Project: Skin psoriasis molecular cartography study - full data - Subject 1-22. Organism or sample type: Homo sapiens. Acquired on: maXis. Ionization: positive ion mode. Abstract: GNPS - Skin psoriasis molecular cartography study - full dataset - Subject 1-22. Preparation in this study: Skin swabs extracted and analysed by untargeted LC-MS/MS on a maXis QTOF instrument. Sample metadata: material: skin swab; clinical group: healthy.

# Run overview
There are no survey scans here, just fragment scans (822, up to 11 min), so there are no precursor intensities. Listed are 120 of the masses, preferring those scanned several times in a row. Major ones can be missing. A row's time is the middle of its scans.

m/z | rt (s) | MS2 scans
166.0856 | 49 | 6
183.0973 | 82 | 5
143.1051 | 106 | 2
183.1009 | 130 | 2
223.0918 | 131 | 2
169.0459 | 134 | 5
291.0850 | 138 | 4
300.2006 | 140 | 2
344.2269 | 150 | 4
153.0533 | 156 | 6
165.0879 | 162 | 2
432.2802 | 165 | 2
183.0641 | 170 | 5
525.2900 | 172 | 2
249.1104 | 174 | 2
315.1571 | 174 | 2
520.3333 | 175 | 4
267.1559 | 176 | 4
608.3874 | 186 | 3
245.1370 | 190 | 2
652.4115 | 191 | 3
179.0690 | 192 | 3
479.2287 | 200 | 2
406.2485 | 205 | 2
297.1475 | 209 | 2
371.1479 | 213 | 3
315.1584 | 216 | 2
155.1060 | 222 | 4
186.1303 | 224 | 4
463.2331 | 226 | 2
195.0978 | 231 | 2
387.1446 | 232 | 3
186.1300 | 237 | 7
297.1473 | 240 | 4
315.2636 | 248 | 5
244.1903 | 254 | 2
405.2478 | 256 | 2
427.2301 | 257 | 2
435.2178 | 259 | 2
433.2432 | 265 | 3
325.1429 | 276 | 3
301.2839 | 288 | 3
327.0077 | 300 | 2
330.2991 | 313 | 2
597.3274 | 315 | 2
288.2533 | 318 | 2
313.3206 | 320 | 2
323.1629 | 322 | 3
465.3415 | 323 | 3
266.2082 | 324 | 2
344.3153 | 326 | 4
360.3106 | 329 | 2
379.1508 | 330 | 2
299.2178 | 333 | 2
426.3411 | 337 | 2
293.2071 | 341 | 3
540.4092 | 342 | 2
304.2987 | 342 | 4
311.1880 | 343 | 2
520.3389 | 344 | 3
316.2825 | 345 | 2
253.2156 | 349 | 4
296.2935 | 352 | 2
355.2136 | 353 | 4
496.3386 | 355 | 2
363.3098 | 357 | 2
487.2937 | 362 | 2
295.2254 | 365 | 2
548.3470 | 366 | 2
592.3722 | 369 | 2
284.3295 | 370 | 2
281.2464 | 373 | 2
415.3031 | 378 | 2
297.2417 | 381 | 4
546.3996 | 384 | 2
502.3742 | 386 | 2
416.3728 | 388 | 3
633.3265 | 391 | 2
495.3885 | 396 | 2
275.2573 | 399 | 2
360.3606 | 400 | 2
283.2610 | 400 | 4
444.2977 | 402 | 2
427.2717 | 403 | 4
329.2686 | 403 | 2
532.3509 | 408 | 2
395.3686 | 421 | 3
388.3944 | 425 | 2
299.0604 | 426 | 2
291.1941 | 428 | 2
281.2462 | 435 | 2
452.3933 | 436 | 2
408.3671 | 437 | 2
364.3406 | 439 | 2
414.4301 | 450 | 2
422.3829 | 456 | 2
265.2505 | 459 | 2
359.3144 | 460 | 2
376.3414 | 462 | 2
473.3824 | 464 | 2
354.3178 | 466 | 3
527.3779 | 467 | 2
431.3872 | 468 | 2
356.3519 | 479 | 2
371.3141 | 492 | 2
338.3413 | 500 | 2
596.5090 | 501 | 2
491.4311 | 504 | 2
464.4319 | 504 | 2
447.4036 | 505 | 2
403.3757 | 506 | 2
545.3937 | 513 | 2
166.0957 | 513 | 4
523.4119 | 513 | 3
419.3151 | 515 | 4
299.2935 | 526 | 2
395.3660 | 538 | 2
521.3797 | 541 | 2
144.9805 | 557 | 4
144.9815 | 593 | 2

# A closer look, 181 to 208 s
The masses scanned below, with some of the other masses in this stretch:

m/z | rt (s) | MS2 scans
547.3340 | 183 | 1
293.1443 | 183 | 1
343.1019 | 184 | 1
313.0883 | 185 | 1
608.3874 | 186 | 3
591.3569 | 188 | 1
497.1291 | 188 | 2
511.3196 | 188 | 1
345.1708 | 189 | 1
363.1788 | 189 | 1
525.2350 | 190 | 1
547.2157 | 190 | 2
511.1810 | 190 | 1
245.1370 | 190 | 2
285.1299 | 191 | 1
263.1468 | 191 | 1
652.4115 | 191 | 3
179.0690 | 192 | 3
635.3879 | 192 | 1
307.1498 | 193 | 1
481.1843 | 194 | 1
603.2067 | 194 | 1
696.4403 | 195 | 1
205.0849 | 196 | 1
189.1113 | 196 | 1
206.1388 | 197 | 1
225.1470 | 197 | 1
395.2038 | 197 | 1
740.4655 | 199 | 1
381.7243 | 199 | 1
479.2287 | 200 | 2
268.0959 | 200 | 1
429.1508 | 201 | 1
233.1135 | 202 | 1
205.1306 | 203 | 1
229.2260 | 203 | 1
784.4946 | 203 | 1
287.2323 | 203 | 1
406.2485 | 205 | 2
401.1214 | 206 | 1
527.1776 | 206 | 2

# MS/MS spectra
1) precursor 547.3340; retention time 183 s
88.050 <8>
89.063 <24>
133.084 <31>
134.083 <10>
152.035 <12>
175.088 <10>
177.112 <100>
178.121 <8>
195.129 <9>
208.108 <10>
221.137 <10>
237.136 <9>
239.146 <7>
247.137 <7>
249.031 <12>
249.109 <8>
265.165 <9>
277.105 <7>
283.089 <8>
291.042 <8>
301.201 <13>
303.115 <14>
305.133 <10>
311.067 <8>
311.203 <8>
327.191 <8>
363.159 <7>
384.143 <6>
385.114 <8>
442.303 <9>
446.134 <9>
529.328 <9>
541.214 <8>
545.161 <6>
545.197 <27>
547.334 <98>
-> Ion formula C24H51O13+; adduct and structure open. A better scan would help confirm this.

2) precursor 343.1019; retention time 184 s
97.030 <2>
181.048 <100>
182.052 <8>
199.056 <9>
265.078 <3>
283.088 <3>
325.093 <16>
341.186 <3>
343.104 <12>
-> Ion formula C15H19O9+; adduct and structure open.
Annotated peaks: 343.104 precursor | 325.093 C15H17O8+ | 181.048 C9H9O4+

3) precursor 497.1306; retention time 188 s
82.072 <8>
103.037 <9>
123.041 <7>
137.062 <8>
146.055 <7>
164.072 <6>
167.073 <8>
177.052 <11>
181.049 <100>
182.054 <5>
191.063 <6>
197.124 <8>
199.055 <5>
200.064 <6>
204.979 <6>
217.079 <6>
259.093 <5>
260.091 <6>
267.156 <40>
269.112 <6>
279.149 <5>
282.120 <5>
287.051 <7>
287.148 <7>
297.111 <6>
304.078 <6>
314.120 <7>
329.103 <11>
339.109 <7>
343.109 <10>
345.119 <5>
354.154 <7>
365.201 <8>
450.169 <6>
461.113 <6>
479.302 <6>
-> Ion formula C22H25O13+; adduct and structure open. A better scan would help confirm this.
Annotated peaks: 345.119 C15H21O9+ | 329.103 C18H17O6+ | 297.111 C18H17O4+ | 181.049 C9H9O4+

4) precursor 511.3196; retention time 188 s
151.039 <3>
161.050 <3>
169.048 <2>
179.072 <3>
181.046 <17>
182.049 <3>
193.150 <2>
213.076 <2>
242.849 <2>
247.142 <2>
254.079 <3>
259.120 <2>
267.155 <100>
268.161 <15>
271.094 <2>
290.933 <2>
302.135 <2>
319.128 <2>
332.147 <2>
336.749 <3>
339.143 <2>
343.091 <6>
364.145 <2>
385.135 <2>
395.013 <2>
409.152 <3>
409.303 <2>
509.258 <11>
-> Ion formula C26H48NaO8+; adduct and structure open.
Annotated peaks: 267.155 C13H24NaO4+ | 181.046 C7H10NaO4+

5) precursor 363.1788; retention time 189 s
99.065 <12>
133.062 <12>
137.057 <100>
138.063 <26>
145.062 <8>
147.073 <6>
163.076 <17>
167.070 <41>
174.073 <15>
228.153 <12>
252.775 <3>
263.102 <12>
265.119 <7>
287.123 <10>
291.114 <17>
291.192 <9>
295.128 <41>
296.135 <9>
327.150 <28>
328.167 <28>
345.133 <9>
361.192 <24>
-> Ion formula C20H27O6+; adduct and structure open. Much of the strong signal is not assigned to this ion.

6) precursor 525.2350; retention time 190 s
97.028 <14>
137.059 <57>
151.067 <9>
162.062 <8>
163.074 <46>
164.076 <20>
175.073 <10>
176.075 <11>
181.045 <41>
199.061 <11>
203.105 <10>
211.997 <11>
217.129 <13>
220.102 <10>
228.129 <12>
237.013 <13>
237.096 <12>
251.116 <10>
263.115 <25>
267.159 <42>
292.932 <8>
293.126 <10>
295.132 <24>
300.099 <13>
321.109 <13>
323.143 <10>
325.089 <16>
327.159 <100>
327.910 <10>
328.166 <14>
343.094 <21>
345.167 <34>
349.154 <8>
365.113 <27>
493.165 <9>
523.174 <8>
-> Ion formula probably C26H37O11+. A better scan would help confirm this.
Annotated peaks: 345.167 C20H25O5+ | 328.166 C20H24O4+• | 327.159 C20H23O4+ | 325.089 C15H17O8+ | 300.099 C17H16O5+• | 267.159 C15H23O4+ | 237.096 C9H17O7+ | 203.105 C13H15O2+ | 199.061 C9H11O5+ | 163.074 C10H11O2+ | 137.059 C8H9O2+ | 97.028 C5H5O2+

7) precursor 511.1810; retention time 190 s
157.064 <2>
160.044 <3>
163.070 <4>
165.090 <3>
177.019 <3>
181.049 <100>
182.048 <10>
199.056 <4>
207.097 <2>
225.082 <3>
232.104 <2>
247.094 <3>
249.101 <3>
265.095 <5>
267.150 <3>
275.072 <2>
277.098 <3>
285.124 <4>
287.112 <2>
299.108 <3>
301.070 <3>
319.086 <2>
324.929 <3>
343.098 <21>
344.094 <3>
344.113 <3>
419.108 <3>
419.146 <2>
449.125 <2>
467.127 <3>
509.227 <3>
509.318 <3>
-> Likely formula C24H30O12 ([M+H]+, ion C24H31O12+).
Annotated peaks: 181.049 C9H9O4+

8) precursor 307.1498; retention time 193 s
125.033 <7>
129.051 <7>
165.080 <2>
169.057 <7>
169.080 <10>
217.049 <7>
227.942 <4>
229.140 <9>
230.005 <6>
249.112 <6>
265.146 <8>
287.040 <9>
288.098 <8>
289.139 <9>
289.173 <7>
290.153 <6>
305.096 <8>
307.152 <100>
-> Ion formula probably C15H24NaO5+. A better scan would help confirm this.

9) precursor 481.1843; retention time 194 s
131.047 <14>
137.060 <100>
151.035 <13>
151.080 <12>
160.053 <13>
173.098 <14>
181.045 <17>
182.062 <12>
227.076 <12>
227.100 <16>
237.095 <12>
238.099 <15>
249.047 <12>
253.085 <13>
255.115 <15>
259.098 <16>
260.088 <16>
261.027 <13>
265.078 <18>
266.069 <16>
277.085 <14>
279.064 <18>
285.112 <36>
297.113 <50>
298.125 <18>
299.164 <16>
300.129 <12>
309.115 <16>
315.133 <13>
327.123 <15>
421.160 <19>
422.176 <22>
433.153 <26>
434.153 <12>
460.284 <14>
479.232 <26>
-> Precursor loses C2H4O2 to 421.160. Formula: undetermined. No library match.

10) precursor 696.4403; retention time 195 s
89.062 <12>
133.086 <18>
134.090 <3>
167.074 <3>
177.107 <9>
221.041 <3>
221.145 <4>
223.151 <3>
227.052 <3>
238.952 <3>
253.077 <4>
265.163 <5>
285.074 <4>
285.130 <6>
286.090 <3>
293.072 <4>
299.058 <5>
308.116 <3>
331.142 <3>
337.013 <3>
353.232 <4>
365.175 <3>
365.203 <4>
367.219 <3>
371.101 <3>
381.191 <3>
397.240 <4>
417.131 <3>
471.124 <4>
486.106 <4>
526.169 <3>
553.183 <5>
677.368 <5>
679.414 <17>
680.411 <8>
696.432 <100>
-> Ion formula probably C30H66NO16+.

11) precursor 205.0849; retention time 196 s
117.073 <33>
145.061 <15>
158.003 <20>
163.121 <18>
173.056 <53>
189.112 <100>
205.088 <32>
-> Ion formula C12H13O3+; adduct and structure open. A better scan would help confirm this. Much of the strong signal is not assigned to this ion.

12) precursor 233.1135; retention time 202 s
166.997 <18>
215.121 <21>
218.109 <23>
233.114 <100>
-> Ion formula probably C12H18NaO3+. A better scan would help confirm this.

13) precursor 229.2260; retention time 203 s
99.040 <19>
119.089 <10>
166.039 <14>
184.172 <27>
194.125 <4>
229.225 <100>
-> Ion formula C13H29N2O+; adduct and structure open. A better scan would help confirm this.

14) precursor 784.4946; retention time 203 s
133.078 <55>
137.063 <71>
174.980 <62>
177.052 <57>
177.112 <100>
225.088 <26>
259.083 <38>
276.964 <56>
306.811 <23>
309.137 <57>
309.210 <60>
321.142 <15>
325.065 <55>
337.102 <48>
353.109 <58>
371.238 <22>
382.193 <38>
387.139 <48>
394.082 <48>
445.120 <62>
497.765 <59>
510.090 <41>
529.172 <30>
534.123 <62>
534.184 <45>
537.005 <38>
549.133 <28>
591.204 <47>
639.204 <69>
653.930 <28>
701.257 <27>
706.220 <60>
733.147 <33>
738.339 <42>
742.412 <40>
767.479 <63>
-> Ion formula probably C34H74NO18+. A better scan would help confirm this.

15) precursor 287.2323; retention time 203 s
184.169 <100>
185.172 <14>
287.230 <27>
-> Likely formula C15H30N2O3 ([M+H]+, ion C15H31N2O3+). A better scan would help confirm this.
Annotated peaks: 287.230 precursor | 184.169 C11H22NO+

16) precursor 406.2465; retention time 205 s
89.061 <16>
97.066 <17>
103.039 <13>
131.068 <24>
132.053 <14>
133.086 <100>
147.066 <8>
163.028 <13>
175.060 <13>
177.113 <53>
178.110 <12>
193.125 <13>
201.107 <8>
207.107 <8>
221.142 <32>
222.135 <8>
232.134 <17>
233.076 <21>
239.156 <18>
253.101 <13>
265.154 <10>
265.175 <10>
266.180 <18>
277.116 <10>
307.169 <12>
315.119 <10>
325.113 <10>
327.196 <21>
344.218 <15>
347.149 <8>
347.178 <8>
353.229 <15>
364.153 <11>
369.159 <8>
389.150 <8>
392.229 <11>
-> Small ions: 133.086 C6H13O3+, 103.039 C4H7O3+. Formula: undetermined. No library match.

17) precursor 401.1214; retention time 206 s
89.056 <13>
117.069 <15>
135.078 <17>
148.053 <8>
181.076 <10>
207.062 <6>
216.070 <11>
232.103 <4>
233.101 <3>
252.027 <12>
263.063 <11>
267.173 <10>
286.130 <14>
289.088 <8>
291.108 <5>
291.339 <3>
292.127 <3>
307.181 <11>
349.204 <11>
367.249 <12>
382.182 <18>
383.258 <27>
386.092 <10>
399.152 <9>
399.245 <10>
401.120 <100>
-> Ion formula probably C16H26KO9+. Another ion of the same compound would help confirm this. Much of the strong signal is not assigned to this ion.

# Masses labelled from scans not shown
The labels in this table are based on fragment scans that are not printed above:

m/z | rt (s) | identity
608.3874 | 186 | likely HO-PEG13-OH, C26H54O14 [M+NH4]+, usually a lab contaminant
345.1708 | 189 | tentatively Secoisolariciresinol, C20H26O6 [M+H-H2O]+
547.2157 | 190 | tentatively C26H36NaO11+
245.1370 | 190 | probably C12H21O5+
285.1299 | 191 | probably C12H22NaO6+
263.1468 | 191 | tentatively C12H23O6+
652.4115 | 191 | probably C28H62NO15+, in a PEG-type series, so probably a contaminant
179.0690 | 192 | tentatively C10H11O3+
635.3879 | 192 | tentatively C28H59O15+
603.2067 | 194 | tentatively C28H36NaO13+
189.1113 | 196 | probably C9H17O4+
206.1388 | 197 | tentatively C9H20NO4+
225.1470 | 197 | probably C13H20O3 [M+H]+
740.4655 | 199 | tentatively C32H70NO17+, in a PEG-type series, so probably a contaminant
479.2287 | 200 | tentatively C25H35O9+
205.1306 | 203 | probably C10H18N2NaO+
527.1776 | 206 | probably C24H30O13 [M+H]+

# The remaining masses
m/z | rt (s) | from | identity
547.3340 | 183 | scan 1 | probably C24H51O13+, in a PEG-type series, so probably a contaminant
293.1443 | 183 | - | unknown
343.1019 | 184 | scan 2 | C15H19O9+
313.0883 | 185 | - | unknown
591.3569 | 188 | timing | probably [M+H]+ of the molecule that gives 608.3874 (likely HO-PEG13-OH), usually a lab contaminant
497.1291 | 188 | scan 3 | probably C22H25O13+
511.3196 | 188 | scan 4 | C26H48NaO8+
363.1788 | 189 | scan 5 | probably C20H27O6+ (the spectrum may be mixed)
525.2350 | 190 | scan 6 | tentatively C26H37O11+
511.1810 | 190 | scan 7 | probably C24H30O12 [M+H]+
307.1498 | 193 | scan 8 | tentatively C15H24NaO5+
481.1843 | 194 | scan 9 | unknown
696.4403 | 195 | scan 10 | tentatively C30H66NO16+, in a PEG-type series, so probably a contaminant
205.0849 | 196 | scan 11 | probably C12H13O3+ (the spectrum may be mixed)
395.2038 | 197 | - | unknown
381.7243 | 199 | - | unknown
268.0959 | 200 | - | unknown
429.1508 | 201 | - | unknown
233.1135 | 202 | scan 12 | tentatively C12H18NaO3+
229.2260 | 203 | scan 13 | probably C13H29N2O+
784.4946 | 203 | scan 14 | tentatively C34H74NO18+, in a PEG-type series, so probably a contaminant
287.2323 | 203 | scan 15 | probably C15H30N2O3 [M+H]+
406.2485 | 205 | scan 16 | unknown
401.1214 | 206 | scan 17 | tentatively C16H26KO9+ (the spectrum may be mixed)

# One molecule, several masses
- At 186 s, 2 masses probably come from one molecule, likely HO-PEG13-OH (C26H54O14), usually a lab contaminant: 608.3874 [M+NH4]+ and 591.3569 [M+H]+.